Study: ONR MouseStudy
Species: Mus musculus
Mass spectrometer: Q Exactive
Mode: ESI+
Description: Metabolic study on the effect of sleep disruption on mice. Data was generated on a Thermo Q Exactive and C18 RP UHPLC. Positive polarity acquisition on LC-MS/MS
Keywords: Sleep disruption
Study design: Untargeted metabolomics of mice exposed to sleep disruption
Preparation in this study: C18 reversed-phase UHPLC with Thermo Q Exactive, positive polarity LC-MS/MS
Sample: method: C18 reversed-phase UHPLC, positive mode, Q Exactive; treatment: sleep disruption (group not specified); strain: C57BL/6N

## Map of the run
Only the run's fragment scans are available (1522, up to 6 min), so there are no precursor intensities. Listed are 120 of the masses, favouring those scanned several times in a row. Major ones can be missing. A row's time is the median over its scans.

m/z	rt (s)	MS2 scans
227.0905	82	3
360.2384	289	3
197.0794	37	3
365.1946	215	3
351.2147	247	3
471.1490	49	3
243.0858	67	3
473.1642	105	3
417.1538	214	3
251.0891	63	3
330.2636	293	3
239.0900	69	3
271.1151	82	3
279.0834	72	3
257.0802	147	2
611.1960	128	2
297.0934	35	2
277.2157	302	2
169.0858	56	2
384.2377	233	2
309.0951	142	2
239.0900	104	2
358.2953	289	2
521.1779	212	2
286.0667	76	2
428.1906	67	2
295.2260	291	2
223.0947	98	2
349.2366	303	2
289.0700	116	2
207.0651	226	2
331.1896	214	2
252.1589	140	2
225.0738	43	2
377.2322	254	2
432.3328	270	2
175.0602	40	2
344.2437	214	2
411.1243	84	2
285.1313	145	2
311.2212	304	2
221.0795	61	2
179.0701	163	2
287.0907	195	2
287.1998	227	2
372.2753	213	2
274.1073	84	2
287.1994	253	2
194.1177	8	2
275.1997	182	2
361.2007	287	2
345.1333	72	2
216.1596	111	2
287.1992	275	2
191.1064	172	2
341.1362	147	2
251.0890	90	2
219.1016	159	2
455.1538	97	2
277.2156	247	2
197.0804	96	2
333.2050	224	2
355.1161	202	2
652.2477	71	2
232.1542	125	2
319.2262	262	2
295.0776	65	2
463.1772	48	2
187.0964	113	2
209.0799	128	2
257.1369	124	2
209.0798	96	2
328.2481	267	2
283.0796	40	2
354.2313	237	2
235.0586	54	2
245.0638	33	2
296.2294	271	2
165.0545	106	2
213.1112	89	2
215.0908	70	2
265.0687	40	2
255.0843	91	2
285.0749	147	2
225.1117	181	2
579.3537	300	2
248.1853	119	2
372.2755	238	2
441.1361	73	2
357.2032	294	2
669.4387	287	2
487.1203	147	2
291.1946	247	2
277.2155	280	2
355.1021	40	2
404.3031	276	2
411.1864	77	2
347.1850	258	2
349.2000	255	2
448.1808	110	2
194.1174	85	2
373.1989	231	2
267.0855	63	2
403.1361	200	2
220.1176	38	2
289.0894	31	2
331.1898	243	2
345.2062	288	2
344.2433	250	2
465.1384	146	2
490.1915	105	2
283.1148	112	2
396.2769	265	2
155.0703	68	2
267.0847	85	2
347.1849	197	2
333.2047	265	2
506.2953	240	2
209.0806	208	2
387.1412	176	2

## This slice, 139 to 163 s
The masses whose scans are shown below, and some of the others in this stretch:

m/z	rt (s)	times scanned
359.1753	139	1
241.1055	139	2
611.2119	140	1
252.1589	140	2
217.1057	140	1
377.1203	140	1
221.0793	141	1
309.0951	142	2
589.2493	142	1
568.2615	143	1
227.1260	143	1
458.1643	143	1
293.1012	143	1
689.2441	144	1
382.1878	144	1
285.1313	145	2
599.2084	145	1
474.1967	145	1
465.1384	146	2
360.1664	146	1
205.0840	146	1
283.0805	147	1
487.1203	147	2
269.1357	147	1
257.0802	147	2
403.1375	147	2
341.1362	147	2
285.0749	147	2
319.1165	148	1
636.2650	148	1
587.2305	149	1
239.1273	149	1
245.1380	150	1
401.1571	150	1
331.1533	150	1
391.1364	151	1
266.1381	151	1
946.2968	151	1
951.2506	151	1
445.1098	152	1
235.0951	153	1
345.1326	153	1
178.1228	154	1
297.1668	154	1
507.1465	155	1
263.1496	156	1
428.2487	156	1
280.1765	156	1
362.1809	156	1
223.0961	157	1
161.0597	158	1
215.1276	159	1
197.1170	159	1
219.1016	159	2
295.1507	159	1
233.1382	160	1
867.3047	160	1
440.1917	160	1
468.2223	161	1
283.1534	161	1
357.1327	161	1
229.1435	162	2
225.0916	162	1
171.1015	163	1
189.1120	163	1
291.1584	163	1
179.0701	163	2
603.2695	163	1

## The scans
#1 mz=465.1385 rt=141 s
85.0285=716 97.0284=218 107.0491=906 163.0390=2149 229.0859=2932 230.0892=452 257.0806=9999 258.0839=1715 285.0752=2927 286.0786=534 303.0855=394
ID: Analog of Hovetrichoside C (O=C1c2c(OC3OC(CO)C(O)C(O)C3O)cc(O)cc2OC1(O)Cc1ccc(O)cc1); mass difference +14.0157, +CH2. (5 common, 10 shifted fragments) So [M+H]+ of C22H24O11. Probably one more CH2 (methylated form or homolog); the site is not known.
Fragment ions:
m/z 85.0285 C4H5O2+
m/z 97.0284 C5H5O2+
m/z 107.0491 C7H7O+
m/z 163.0390 C9H7O3+
m/z 229.0859 C14H13O3+
m/z 257.0806 C15H13O4+
m/z 285.0752 C16H13O5+ (C6H12O6 lost)
m/z 303.0855 C16H15O6+ (C6H10O5 lost)

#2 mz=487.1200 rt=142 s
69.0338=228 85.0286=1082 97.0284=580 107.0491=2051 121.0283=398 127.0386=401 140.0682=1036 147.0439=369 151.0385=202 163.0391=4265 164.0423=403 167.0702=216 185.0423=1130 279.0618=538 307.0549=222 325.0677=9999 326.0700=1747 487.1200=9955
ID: Elutes with scan 1, and together they fit one molecule, C22H24O11, as [M+H]+ there and [M+Na]+ here. So this ion is probably C22H24NaO11+.
Fragment ions:
m/z 85.0286 C4H5O2+
m/z 97.0284 C5H5O2+
m/z 107.0491 C7H7O+
m/z 127.0386 C6H7O3+
m/z 163.0391 C9H7O3+
m/z 185.0423 C6H10NaO5+
m/z 279.0618 C15H12NaO4+
m/z 325.0677 C16H14NaO6+ (C6H10O5 lost)
m/z 487.1200 precursor

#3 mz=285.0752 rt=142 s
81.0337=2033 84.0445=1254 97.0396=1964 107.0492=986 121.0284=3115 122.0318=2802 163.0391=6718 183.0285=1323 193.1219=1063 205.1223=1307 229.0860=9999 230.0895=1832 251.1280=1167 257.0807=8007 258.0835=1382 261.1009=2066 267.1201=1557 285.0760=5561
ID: Ion formula C16H13O5+; adduct and structure open. (p = 0.99).
Fragment ions:
m/z 81.0337 C5H5O+
m/z 107.0492 C7H7O+ (C9H6O4 lost)
m/z 121.0284 C7H5O2+ (C9H8O3 lost)
m/z 163.0391 C9H7O3+ (C7H6O2 lost)
m/z 183.0285 C8H7O5+ (C8H6 lost)
m/z 229.0860 C14H13O3+ (C2O2 lost)
m/z 257.0807 C15H13O4+ (CO lost)
m/z 285.0760 precursor

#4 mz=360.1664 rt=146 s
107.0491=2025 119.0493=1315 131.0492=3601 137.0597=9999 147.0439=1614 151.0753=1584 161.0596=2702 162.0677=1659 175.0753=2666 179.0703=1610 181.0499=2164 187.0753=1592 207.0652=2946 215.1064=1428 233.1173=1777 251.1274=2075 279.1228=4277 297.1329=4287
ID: Candidate ion formulas, none certain: C16H26NO8+, score 0.17. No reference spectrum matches.

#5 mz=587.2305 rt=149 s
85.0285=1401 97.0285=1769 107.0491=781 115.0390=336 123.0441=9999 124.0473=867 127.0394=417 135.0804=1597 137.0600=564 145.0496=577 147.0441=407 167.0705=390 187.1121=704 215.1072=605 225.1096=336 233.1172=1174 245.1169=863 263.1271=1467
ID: Best ion formula, uncertain: C28H35N4O10+. A better scan would help confirm this. (p = 0.53).
Fragment ions:
m/z 85.0285 C4H5O2+
m/z 97.0285 C5H5O2+
m/z 107.0491 C7H7O+
m/z 123.0441 C7H7O2+
m/z 127.0394 C6H7O3+
m/z 135.0804 C9H11O+
m/z 137.0600 C8H9O2+
m/z 145.0496 C6H9O4+
m/z 147.0441 C9H7O2+
m/z 187.1121 C13H15O+
m/z 215.1072 C14H15O2+
m/z 233.1172 C14H17O3+
m/z 245.1169 C15H17O3+
m/z 263.1271 C15H19O4+

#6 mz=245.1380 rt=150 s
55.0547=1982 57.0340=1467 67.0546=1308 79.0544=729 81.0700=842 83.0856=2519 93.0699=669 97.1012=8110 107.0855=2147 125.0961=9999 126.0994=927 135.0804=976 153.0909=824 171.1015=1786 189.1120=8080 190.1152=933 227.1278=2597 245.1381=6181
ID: Ion formula C12H21O5+; adduct and structure open. (p = 1.00).
Fragment ions:
m/z 55.0547 C4H7+ (C8H14O5 lost)
m/z 57.0340 C3H5O+ (C9H16O4 lost)
m/z 67.0546 C5H7+ (C7H14O5 lost)
m/z 79.0544 C6H7+ (C6H14O5 lost)
m/z 81.0700 C6H9+ (C6H12O5 lost)
m/z 83.0856 C6H11+ (C6H10O5 lost)
m/z 93.0699 C7H9+ (C5H12O5 lost)
m/z 97.1012 C7H13+ (C5H8O5 lost)
m/z 107.0855 C8H11+ (C4H10O5 lost)
m/z 125.0961 C8H13O+ (C4H8O4 lost)
m/z 135.0804 C9H11O+
m/z 153.0909 C9H13O2+ (C3H8O3 lost)
m/z 171.1015 C9H15O3+ (C3H6O2 lost)
m/z 189.1120 C9H17O4+ (C3H4O lost)
m/z 227.1278 C12H19O4+ (H2O lost)
m/z 245.1381 precursor

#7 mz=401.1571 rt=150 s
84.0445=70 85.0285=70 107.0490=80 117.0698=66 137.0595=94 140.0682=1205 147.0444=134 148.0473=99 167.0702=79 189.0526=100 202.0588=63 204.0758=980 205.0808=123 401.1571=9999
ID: Best ion formula, uncertain: C20H26NaO7+. A better scan would help confirm this.

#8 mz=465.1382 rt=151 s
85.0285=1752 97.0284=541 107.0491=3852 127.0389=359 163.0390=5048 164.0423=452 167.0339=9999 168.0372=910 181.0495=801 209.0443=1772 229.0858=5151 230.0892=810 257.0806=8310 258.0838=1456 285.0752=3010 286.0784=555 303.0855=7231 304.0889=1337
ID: Likely formula C22H24O11 ([M+H]+, ion C22H25O11+). (p = 1.00). Likely class: Flavonoids.
Fragment ions:
m/z 85.0285 C4H5O2+
m/z 97.0284 C5H5O2+
m/z 107.0491 C7H7O+
m/z 163.0390 C9H7O3+
m/z 167.0339 C8H7O4+
m/z 181.0495 C9H9O4+
m/z 209.0443 C10H9O5+
m/z 229.0858 C14H13O3+
m/z 257.0806 C15H13O4+
m/z 285.0752 C16H13O5+ (C6H12O6 lost)
m/z 303.0855 C16H15O6+ (C6H10O5 lost)

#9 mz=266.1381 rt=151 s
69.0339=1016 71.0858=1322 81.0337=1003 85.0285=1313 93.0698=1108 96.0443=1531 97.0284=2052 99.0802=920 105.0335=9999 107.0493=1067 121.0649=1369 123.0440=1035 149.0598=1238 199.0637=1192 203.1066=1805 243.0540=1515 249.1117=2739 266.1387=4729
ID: Likely formula C14H16O4 ([M+NH4]+, ion C14H20NO4+). (p = 0.84).
Fragment ions:
m/z 69.0339 C4H5O+ (C10H15NO3 lost)
m/z 71.0858 C5H11+ (C9H9NO4 lost)
m/z 81.0337 C5H5O+ (C9H15NO3 lost)
m/z 85.0285 C4H5O2+ (C10H15NO2 lost)
m/z 93.0698 C7H9+ (C7H11NO4 lost)
m/z 97.0284 C5H5O2+ (C9H15NO2 lost)
m/z 99.0802 C6H11O+ (C8H9NO3 lost)
m/z 105.0335 C7H5O+ (C7H15NO3 lost)
m/z 107.0493 C7H7O+ (C7H13NO3 lost)
m/z 121.0649 C8H9O+ (C6H11NO3 lost)
m/z 123.0440 C7H7O2+ (C7H13NO2 lost)
m/z 149.0598 C9H9O2+ (C5H11NO2 lost)
m/z 203.1066 C13H15O2+ (CH5NO2 lost)
m/z 249.1117 C14H17O4+ (NH3 lost)
m/z 266.1387 precursor

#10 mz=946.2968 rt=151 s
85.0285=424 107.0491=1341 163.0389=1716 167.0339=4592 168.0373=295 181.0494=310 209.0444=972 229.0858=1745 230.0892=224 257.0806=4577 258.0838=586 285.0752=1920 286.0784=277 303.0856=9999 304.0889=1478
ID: Likely formula C22H24O11 ([2M+NH4]+, ion C44H52NO22+). (p = 0.91). Likely class: Flavonoids. This ion alone may not settle the call.
Fragment ions:
m/z 85.0285 C4H5O2+
m/z 107.0491 C7H7O+
m/z 163.0389 C9H7O3+
m/z 167.0339 C8H7O4+
m/z 209.0444 C10H9O5+
m/z 229.0858 C14H13O3+
m/z 257.0806 C15H13O4+
m/z 285.0752 C16H13O5+
m/z 303.0856 C16H15O6+

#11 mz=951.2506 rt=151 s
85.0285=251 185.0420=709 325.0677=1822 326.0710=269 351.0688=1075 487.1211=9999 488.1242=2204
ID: Comes out with scan 10, and the two masses fit one molecule, C22H24O11, as [2M+NH4]+ there and [2M+Na]+ here. That would make the ion C44H48NaO22+.
Fragment ions:
m/z 185.0420 C6H10NaO5+
m/z 325.0677 C16H14NaO6+
m/z 351.0688 C14H16NaO9+

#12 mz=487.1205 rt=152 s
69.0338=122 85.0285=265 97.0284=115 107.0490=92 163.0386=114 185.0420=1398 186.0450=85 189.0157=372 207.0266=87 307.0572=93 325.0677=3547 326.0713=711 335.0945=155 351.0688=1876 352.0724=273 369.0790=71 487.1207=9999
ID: Comes out with scan 1, and the two masses fit one molecule, C22H24O11, as [M+H]+ there and [M+Na]+ here. So this ion is probably C22H24NaO11+.
Fragment ions:
m/z 85.0285 C4H5O2+
m/z 185.0420 C6H10NaO5+
m/z 189.0157 C8H6NaO4+
m/z 325.0677 C16H14NaO6+ (C6H10O5 lost)
m/z 351.0688 C14H16NaO9+ (C8H8O2 lost)
m/z 487.1207 precursor

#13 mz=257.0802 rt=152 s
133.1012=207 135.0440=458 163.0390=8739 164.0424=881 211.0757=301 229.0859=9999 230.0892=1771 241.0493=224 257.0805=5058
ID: Ion formula C15H13O4+; adduct and structure open. (p = 1.00).
Fragment ions:
m/z 135.0440 C8H7O2+ (C7H6O2 lost)
m/z 163.0390 C9H7O3+ (C6H6O lost)
m/z 229.0859 C14H13O3+ (CO lost)
m/z 257.0805 precursor

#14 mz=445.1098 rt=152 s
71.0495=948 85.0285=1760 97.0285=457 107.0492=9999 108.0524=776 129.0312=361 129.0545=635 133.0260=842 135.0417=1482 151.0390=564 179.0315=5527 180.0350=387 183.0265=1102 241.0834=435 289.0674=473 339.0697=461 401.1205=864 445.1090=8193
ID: Likely formula C20H22O10 ([M+Na]+, ion C20H22NaO10+). (p = 0.97).
Fragment ions:
m/z 71.0495 C4H7O+
m/z 85.0285 C4H5O2+
m/z 97.0285 C5H5O2+
m/z 107.0492 C7H7O+
m/z 129.0545 C6H9O3+
m/z 133.0260 C6H6NaO2+
m/z 135.0417 C6H8NaO2+
m/z 151.0390 C8H7O3+
m/z 179.0315 C7H8NaO4+
m/z 183.0265 C6H8NaO5+
m/z 241.0834 C13H14NaO3+
m/z 289.0674 C13H14NaO6+ (C7H8O4 lost)
m/z 401.1205 C19H22NaO8+ (CO2 lost)
m/z 445.1090 precursor

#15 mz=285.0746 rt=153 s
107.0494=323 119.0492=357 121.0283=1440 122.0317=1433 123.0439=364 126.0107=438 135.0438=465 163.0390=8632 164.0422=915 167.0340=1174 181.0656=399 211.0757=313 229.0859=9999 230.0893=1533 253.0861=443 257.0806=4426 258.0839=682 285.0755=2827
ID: Ion formula C16H13O5+; adduct and structure open. (p = 1.00). Likely class: Isoflavonoids.
Fragment ions:
m/z 121.0283 C7H5O2+ (C9H8O3 lost)
m/z 135.0438 C8H7O2+ (C8H6O3 lost)
m/z 163.0390 C9H7O3+ (C7H6O2 lost)
m/z 167.0340 C8H7O4+ (C8H6O lost)
m/z 229.0859 C14H13O3+ (C2O2 lost)
m/z 257.0806 C15H13O4+ (CO lost)
m/z 285.0755 precursor

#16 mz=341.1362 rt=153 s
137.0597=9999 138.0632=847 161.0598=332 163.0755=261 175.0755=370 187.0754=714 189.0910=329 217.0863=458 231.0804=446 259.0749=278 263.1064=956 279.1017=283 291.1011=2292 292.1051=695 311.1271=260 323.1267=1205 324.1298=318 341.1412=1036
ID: Ion formula C20H21O5+; adduct and structure open. (p = 1.00).
Fragment ions:
m/z 137.0597 C8H9O2+
m/z 187.0754 C12H11O2+ (C8H10O3 lost)
m/z 217.0863 C13H13O3+ (C7H8O2 lost)
m/z 231.0804 C17H11O+
m/z 263.1064 C18H15O2+ (C2H6O3 lost)
m/z 291.1011 C19H15O3+
m/z 323.1267 C20H19O4+ (H2O lost)
m/z 341.1412 precursor
Candidates for C20H22O6 [M+H-H2O]+, with the chance of each:
pinoresinol, COc1cc(C2OCC3C(c4ccc(O)c(OC)c4)OCC23)ccc1O (36%)
Dehydrodiconiferyl alcohol, COc1cc(C2Oc3c(OC)cc(C=CCO)cc3C2CO)ccc1O (3%)
something else (61%)

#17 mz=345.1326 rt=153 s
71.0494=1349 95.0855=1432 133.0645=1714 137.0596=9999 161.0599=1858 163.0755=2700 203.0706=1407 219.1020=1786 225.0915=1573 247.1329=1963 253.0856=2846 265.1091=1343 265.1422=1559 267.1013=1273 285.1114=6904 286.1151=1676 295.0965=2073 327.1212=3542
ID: Likely formula C19H20O6 ([M+H]+, ion C19H21O6+). (p = 0.74).
Fragment ions:
m/z 71.0494 C4H7O+
m/z 95.0855 C7H11+
m/z 133.0645 C9H9O+
m/z 137.0596 C8H9O2+
m/z 161.0599 C10H9O2+ (C9H12O4 lost)
m/z 163.0755 C10H11O2+ (C9H10O4 lost)
m/z 203.0706 C12H11O3+ (C7H10O3 lost)
m/z 219.1020 C13H15O3+ (C6H6O3 lost)
m/z 225.0915 C15H13O2+ (C4H8O4 lost)
m/z 247.1329 C15H19O3+ (C4H2O3 lost)
m/z 253.0856 C16H13O3+ (C3H8O3 lost)
m/z 267.1013 C17H15O3+ (C2H6O3 lost)
m/z 285.1114 C17H17O4+ (C2H4O2 lost)
m/z 295.0965 C18H15O4+
m/z 327.1212 C19H19O5+ (H2O lost)

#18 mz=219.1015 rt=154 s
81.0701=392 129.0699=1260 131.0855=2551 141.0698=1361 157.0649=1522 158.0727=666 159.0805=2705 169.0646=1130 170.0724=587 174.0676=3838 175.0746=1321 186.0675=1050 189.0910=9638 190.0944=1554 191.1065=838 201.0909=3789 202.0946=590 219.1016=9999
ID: Ion formula C13H15O3+; adduct and structure open. (p = 1.00).
Fragment ions:
m/z 81.0701 C6H9+ (C7H6O3 lost)
m/z 129.0699 C10H9+ (C3H6O3 lost)
m/z 131.0855 C10H11+ (C3H4O3 lost)
m/z 141.0698 C11H9+ (C2H6O3 lost)
m/z 157.0649 C11H9O+ (C2H6O2 lost)
m/z 159.0805 C11H11O+ (C2H4O2 lost)
m/z 169.0646 C12H9O+
m/z 174.0676 C11H10O2+•
m/z 175.0746 C11H11O2+ (C2H4O lost)
m/z 186.0675 C12H10O2+•
m/z 189.0910 C12H13O2+ (CH2O lost)
m/z 191.1065 C12H15O2+ (CO lost)
m/z 201.0909 C13H13O2+ (H2O lost)
m/z 219.1016 precursor

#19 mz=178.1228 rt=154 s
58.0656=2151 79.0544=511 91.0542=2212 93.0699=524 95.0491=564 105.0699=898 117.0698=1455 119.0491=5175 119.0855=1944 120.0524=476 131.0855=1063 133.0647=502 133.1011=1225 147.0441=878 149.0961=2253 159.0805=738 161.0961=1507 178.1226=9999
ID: Ion formula C11H16NO+; adduct and structure open. (p = 1.00).
Fragment ions:
m/z 58.0656 C3H8N+ (C8H8O lost)
m/z 79.0544 C6H7+ (C5H9NO lost)
m/z 91.0542 C7H7+ (C4H9NO lost)
m/z 93.0699 C7H9+ (C4H7NO lost)
m/z 95.0491 C6H7O+ (C5H9N lost)
m/z 105.0699 C8H9+ (C3H7NO lost)
m/z 117.0698 C9H9+ (C2H7NO lost)
m/z 119.0491 C8H7O+ (C3H9N lost)
m/z 119.0855 C9H11+ (C2H5NO lost)
m/z 131.0855 C10H11+ (CH5NO lost)
m/z 133.0647 C9H9O+ (C2H7N lost)
m/z 133.1011 C10H13+ (CH3NO lost)
m/z 149.0961 C10H13O+ (CH3N lost)
m/z 161.0961 C11H13O+ (NH3 lost)
m/z 178.1226 precursor
Candidates for C11H16NO [M]+, with the chance of each:
(2-formylphenyl)methyl-trimethylazanium, C[N+](C)(C)Cc1ccccc1C=O (16%)
trimethyl(phenacyl)azanium, C[N+](C)(C)CC(=O)c1ccccc1 (9%)
(3-formylphenyl)methyl-trimethylazanium, C[N+](C)(C)Cc1cccc(C=O)c1 (6%)
something else (69%)

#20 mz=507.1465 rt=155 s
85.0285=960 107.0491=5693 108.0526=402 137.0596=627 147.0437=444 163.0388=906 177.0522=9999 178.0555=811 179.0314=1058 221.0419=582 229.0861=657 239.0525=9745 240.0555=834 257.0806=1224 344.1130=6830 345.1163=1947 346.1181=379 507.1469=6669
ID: Likely formula C22H28O12 ([M+Na]+, ion C22H28NaO12+). (p = 0.95).
Fragment ions:
m/z 85.0285 C4H5O2+
m/z 107.0491 C7H7O+
m/z 137.0596 C8H9O2+
m/z 147.0437 C9H7O2+
m/z 163.0388 C9H7O3+
m/z 177.0522 C8H10NaO3+
m/z 179.0314 C7H8NaO4+
m/z 221.0419 C9H10NaO5+
m/z 229.0861 C14H13O3+
m/z 239.0525 C9H12NaO6+
m/z 257.0806 C15H13O4+
m/z 507.1469 precursor

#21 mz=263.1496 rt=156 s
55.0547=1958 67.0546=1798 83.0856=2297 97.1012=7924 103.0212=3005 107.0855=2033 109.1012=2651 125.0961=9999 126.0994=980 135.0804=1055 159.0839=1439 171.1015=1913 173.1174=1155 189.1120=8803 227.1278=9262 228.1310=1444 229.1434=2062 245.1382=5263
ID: C12H22O6, [M+H]+: MG 9:1;O2 or an isomer (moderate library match). Only the carbons, unsaturation and extra oxygens of the chain are known. Belongs to monoacylglycerol.
Fragment ions:
m/z 55.0547 C4H7+
m/z 67.0546 C5H7+ (C7H16O6 lost)
m/z 83.0856 C6H11+ (C6H12O6 lost)
m/z 97.1012 C7H13+ (C5H10O6 lost)
m/z 107.0855 C8H11+
m/z 109.1012 C8H13+ (C4H10O6 lost)
m/z 125.0961 C8H13O+ (C4H10O5 lost)
m/z 135.0804 C9H11O+
m/z 171.1015 C9H15O3+ (C3H8O3 lost)
m/z 189.1120 C9H17O4+ (C3H6O2 lost)
m/z 227.1278 C12H19O4+ (2 H2O lost)
m/z 245.1382 C12H21O5+ (H2O lost)

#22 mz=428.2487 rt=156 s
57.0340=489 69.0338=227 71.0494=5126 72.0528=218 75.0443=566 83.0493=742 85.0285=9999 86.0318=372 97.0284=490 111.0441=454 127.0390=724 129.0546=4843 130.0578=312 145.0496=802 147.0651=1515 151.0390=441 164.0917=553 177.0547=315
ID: Likely formula C18H34O10 ([M+NH4]+, ion C18H38NO10+). (p = 0.99). Likely class: Fatty Acyls.
Fragment ions:
m/z 57.0340 C3H5O+
m/z 71.0494 C4H7O+
m/z 75.0443 C3H7O2+
m/z 83.0493 C5H7O+
m/z 85.0285 C4H5O2+
m/z 97.0284 C5H5O2+
m/z 111.0441 C6H7O2+
m/z 127.0390 C6H7O3+
m/z 129.0546 C6H9O3+
m/z 145.0496 C6H9O4+
m/z 147.0651 C6H11O4+
m/z 151.0390 C8H7O3+
m/z 164.0917 C6H14NO4+
Candidates for C18H34O10 [M+NH4]+, with the chance of each:
CCCCCCOC1OC(COC2OC(C)C(O)C(O)C2O)C(O)C(O)C1O (in silico) (6%)
CCCCCCOC1OC(CO)C(O)C(O)C1OC1OC(C)C(O)C(O)C1O (4%)
something else (90%)

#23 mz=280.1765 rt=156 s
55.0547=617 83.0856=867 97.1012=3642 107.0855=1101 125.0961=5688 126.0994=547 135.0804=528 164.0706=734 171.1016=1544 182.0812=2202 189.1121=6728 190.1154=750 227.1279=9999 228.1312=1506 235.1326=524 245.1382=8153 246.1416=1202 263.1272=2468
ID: Comes out with scan 21, and together they fit one molecule, C12H22O6, as [M+H]+ there and [M+NH4]+ here. So this ion is probably C12H26NO6+.
Fragment ions:
m/z 55.0547 C4H7+
m/z 83.0856 C6H11+ (C6H15NO6 lost)
m/z 97.1012 C7H13+ (C5H13NO6 lost)
m/z 107.0855 C8H11+
m/z 125.0961 C8H13O+
m/z 135.0804 C9H11O+
m/z 164.0706 C9H10NO2+
m/z 171.1016 C9H15O3+
m/z 182.0812 C9H12NO3+
m/z 189.1121 C9H17O4+ (C3H9NO2 lost)
m/z 227.1279 C12H19O4+ (2 H2O + NH3 lost)
m/z 245.1382 C12H21O5+ (H2O + NH3 lost)

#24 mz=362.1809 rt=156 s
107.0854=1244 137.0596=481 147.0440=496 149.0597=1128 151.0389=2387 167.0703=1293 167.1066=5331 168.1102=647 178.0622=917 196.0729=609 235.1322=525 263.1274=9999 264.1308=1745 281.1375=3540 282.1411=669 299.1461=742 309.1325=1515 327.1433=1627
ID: Likely formula C16H24O8 ([M+NH4]+, ion C16H28NO8+). (p = 0.80).
Fragment ions:
m/z 107.0854 C8H11+
m/z 137.0596 C8H9O2+
m/z 147.0440 C9H7O2+
m/z 149.0597 C9H9O2+
m/z 151.0389 C8H7O3+
m/z 167.0703 C9H11O3+ (C7H17NO5 lost)
m/z 167.1066 C10H15O2+ (C6H13NO6 lost)
m/z 235.1322 C14H19O3+
m/z 263.1274 C15H19O4+
m/z 281.1375 C15H21O5+
m/z 309.1325 C16H21O6+ (2 H2O + NH3 lost)
m/z 327.1433 C16H23O7+ (H2O + NH3 lost)

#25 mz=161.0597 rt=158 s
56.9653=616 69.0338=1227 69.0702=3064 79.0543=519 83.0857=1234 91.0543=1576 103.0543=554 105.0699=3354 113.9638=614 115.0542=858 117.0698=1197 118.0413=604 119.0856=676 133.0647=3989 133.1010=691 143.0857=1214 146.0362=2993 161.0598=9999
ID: Ion formula C10H9O2+; adduct and structure open. (p = 1.00).
Fragment ions:
m/z 69.0338 C4H5O+ (C6H4O lost)
m/z 79.0543 C6H7+ (C4H2O2 lost)
m/z 91.0543 C7H7+ (C3H2O2 lost)
m/z 103.0543 C8H7+ (C2H2O2 lost)
m/z 105.0699 C8H9+ (C2O2 lost)
m/z 115.0542 C9H7+ (CH2O2 lost)
m/z 117.0698 C9H9+ (CO2 lost)
m/z 118.0413 C8H6O+•
m/z 133.0647 C9H9O+ (CO lost)
m/z 146.0362 C9H6O2+•
m/z 161.0598 precursor

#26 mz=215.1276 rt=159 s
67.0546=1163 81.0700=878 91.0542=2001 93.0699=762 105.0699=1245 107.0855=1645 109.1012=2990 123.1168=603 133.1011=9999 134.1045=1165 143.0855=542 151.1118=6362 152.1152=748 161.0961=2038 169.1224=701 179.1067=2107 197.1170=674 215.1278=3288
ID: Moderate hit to 2-Undecenedioic acid, O=C(O)C=CCCCCCCCC(=O)O; C11H18O4 as [M+H]+. The formula is firmer than the structure. Compound class: Lipids and lipid-like molecules > Fatty Acyls.
Fragment ions:
m/z 81.0700 C6H9+ (C5H10O4 lost)
m/z 91.0542 C7H7+
m/z 93.0699 C7H9+ (C4H10O4 lost)
m/z 105.0699 C8H9+
m/z 107.0855 C8H11+ (C3H8O4 lost)
m/z 109.1012 C8H13+ (C3H6O4 lost)
m/z 123.1168 C9H15+ (C2H4O4 lost)
m/z 133.1011 C10H13+
m/z 151.1118 C10H15O+ (CH2O2 + H2O lost)
m/z 215.1278 precursor

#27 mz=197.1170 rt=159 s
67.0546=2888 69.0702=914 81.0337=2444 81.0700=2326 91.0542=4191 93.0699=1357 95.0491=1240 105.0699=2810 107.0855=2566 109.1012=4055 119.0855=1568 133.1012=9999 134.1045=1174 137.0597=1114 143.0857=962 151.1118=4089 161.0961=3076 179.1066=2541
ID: Appears at about the same time as scan 26, and together they fit one molecule, C11H18O4, as [M+H]+ there and [M+H-H2O]+ here. That would make the ion C11H17O3+.
Fragment ions:
m/z 67.0546 C5H7+ (C6H10O3 lost)
m/z 69.0702 C5H9+ (C6H8O3 lost)
m/z 81.0337 C5H5O+ (C6H12O2 lost)
m/z 81.0700 C6H9+ (C5H8O3 lost)
m/z 91.0542 C7H7+ (C4H10O3 lost)
m/z 93.0699 C7H9+ (C4H8O3 lost)
m/z 95.0491 C6H7O+ (C5H10O2 lost)
m/z 105.0699 C8H9+ (C3H8O3 lost)
m/z 107.0855 C8H11+ (C3H6O3 lost)
m/z 109.1012 C8H13+ (C3H4O3 lost)
m/z 119.0855 C9H11+ (C2H6O3 lost)
m/z 133.1012 C10H13+ (CH2O2 + H2O lost)
m/z 137.0597 C8H9O2+ (C3H8O lost)
m/z 143.0857 C11H11+ (3 H2O lost)
m/z 151.1118 C10H15O+ (CH2O2 lost)
m/z 161.0961 C11H13O+ (2 H2O lost)
m/z 179.1066 C11H15O2+ (H2O lost)
Candidates for C11H16O3 [M+H]+, with the chance of each:
Loliolide, CC1(C)CC(O)CC2(C)OC(=O)C=C12 (27%)
1-oxacyclododec-9-ene-2,12-dione, O=C1CC=CCCCCCCC(=O)O1 (4%)
something else (69%)

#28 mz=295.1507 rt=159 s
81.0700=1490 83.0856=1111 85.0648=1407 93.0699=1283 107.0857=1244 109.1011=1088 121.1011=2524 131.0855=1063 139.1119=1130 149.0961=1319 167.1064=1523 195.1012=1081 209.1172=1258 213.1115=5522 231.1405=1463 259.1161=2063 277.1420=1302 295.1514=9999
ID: Ion formula C14H24NaO5+; adduct and structure open. This ion alone may not settle the call. (p = 0.94).
Fragment ions:
m/z 81.0700 C6H9+
m/z 83.0856 C6H11+
m/z 85.0648 C5H9O+
m/z 93.0699 C7H9+
m/z 107.0857 C8H11+ (C6H13NaO5 lost)
m/z 109.1011 C8H13+ (C6H11NaO5 lost)
m/z 121.1011 C9H13+ (C5H11NaO5 lost)
m/z 131.0855 C10H11+
m/z 139.1119 C9H15O+ (C5H9NaO4 lost)
m/z 149.0961 C10H13O+
m/z 167.1064 C10H15O2+ (C4H9NaO3 lost)
m/z 195.1012 C11H15O3+
m/z 209.1172 C12H17O3+
m/z 213.1115 C11H17O4+ (C3H7NaO lost)
m/z 277.1420 C14H22NaO4+ (H2O lost)
m/z 295.1514 precursor

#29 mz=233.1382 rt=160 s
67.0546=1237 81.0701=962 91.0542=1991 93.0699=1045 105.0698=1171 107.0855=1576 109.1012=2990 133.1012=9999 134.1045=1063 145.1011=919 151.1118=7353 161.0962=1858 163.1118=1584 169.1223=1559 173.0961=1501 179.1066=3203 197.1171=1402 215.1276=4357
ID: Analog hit: Hydroxysebacic acid | O=C(O)CCCCCCC(O)CC(=O)O | [M+H]+ | delta +14.0157 | +CH2. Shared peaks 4, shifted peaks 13. Ion C11H21O5+, neutral C11H20O5. The scaffold is a hypothesis.
Fragment ions:
m/z 67.0546 C5H7+ (C6H14O5 lost)
m/z 81.0701 C6H9+ (C5H12O5 lost)
m/z 91.0542 C7H7+
m/z 93.0699 C7H9+
m/z 105.0698 C8H9+
m/z 107.0855 C8H11+
m/z 109.1012 C8H13+ (C3H8O5 lost)
m/z 133.1012 C10H13+
m/z 151.1118 C10H15O+
m/z 161.0962 C11H13O+
m/z 169.1223 C10H17O2+ (CH2O2 + H2O lost)
m/z 179.1066 C11H15O2+ (3 H2O lost)
m/z 197.1171 C11H17O3+ (2 H2O lost)
m/z 215.1276 C11H19O4+ (H2O lost)

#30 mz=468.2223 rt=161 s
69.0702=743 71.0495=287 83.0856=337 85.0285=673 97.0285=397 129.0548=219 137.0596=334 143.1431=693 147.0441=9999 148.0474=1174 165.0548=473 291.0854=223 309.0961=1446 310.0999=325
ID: Likely formula C23H30O9 ([M+NH4]+, ion C23H34NO9+). (p = 0.92).
Fragment ions:
m/z 69.0702 C5H9+
m/z 85.0285 C4H5O2+
m/z 143.1431 C9H19O+
m/z 147.0441 C9H7O2+
m/z 165.0548 C9H9O3+
m/z 309.0961 C15H17O7+ (C8H17NO2 lost)

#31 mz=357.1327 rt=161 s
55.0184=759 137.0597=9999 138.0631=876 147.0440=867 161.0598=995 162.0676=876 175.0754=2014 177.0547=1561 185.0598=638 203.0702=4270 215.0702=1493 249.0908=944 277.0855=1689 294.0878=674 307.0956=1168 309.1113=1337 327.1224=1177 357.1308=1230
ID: Ion formula C20H21O6+; adduct and structure open. (p = 1.00).
Fragment ions:
m/z 55.0184 C3H3O+
m/z 137.0597 C8H9O2+
m/z 147.0440 C9H7O2+
m/z 161.0598 C10H9O2+ (C10H12O4 lost)
m/z 175.0754 C11H11O2+ (C9H10O4 lost)
m/z 177.0547 C10H9O3+ (C10H12O3 lost)
m/z 185.0598 C12H9O2+ (C8H12O4 lost)
m/z 203.0702 C12H11O3+ (C8H10O3 lost)
m/z 215.0702 C13H11O3+ (C7H10O3 lost)
m/z 249.0908 C17H13O2+ (C3H8O4 lost)
m/z 277.0855 C18H13O3+
m/z 307.0956 C19H15O4+
m/z 309.1113 C19H17O4+ (CH4O2 lost)
m/z 327.1224 C19H19O5+ (CH2O lost)
m/z 357.1308 precursor
Candidates, with the chance of each:
Balanophonin, COc1cc(C2Oc3c(OC)cc(C=CC=O)cc3C2CO)ccc1O as [M+H]+ (17%)
Erythro-Guaiacylglycerol-beta-coniferyl aldehyde ether, COc1cc(C(O)C(CO)Oc2ccc(C=CC=O)cc2OC)ccc1O as [M+H-H2O]+ (4%)
Pluviatilol, COc1cc(C2OCC3C(c4ccc5c(c4)OCO5)OCC23)ccc1O as [M+H]+ (3%)
something else (76%)

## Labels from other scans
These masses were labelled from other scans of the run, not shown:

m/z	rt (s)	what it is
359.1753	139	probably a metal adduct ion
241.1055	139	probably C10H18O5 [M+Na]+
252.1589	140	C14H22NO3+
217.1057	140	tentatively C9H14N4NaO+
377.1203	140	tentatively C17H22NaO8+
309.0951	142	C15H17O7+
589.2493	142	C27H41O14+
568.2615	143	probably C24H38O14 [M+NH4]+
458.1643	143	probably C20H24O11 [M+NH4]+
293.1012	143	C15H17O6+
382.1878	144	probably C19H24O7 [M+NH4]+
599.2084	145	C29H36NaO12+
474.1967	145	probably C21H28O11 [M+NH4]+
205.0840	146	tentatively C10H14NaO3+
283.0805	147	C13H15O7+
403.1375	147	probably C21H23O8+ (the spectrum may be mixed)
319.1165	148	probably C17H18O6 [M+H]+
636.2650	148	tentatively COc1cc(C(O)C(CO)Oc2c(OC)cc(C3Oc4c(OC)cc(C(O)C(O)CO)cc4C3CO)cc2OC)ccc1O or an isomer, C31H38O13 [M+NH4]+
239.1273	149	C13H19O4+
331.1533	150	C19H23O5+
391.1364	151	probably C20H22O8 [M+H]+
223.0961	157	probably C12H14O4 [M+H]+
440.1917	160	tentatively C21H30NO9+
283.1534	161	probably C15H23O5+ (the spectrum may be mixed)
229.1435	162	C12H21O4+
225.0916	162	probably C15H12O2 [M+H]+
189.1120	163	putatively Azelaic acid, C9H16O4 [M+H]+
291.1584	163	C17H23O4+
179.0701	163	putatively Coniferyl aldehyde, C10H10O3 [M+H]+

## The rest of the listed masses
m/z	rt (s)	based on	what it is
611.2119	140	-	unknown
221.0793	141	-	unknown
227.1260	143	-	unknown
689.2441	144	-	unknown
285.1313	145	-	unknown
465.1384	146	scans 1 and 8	probably C22H24O11 [M+H]+
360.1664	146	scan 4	unknown
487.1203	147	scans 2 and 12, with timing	probably [M+Na]+ of the molecule that gives 465.1384 (C22H24O11)
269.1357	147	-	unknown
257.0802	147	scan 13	C15H13O4+
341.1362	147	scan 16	C20H21O5+
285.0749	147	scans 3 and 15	C16H13O5+
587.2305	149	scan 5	tentatively C28H35N4O10+
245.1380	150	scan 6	C12H21O5+
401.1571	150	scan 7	tentatively C20H26NaO7+
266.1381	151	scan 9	probably C14H16O4 [M+NH4]+
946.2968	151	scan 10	probably C22H24O11 [2M+NH4]+
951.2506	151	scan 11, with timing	probably [2M+Na]+ of the molecule that gives 946.2968 (C22H24O11)
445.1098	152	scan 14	probably C20H22O10 [M+Na]+
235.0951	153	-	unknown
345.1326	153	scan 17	probably C19H20O6 [M+H]+
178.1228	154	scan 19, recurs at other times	C11H16NO+ (perhaps background, or a peak's tail)
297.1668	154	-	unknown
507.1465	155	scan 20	probably C22H28O12 [M+Na]+
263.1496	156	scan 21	tentatively MG 9:1;O2 or an isomer, C12H22O6 [M+H]+
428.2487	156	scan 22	probably C18H34O10 [M+NH4]+
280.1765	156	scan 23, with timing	probably [M+NH4]+ of the molecule that gives 263.1496 (tentatively MG 9:1;O2 or an isomer)
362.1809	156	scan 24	probably C16H24O8 [M+NH4]+
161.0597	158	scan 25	C10H9O2+
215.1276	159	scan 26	tentatively 2-Undecenedioic acid or an isomer, C11H18O4 [M+H]+
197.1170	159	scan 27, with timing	probably [M+H-H2O]+ of the molecule that gives 215.1276 (tentatively 2-Undecenedioic acid or an isomer)
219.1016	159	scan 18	C13H15O3+
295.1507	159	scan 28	probably C14H24NaO5+
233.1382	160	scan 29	probably C11H20O5 [M+H]+
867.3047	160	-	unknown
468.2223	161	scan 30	probably C23H30O9 [M+NH4]+
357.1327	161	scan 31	C20H21O6+
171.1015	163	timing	probably [M+H-H2O]+ of the molecule that gives 189.1120 (putatively Azelaic acid)
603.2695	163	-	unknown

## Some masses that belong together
- At 146 s, 2 masses probably come from one molecule, C22H24O11: 465.1384 [M+H]+ and 487.1203 [M+Na]+.
- At 151 s, 2 masses probably come from one molecule, C22H24O11: 946.2968 [2M+NH4]+ and 951.2506 [2M+Na]+.
- At 156 s, 2 masses probably come from one molecule, tentatively MG 9:1;O2 or an isomer (C12H22O6): 263.1496 [M+H]+ and 280.1765 [M+NH4]+.
- At 159 s, 2 masses probably come from one molecule, tentatively 2-Undecenedioic acid or an isomer (C11H18O4): 215.1276 [M+H]+ and 197.1170 [M+H-H2O]+.
- At 163 s, 2 masses probably come from one molecule, putatively Azelaic acid (C9H16O4): 189.1120 [M+H]+ and 171.1015 [M+H-H2O]+.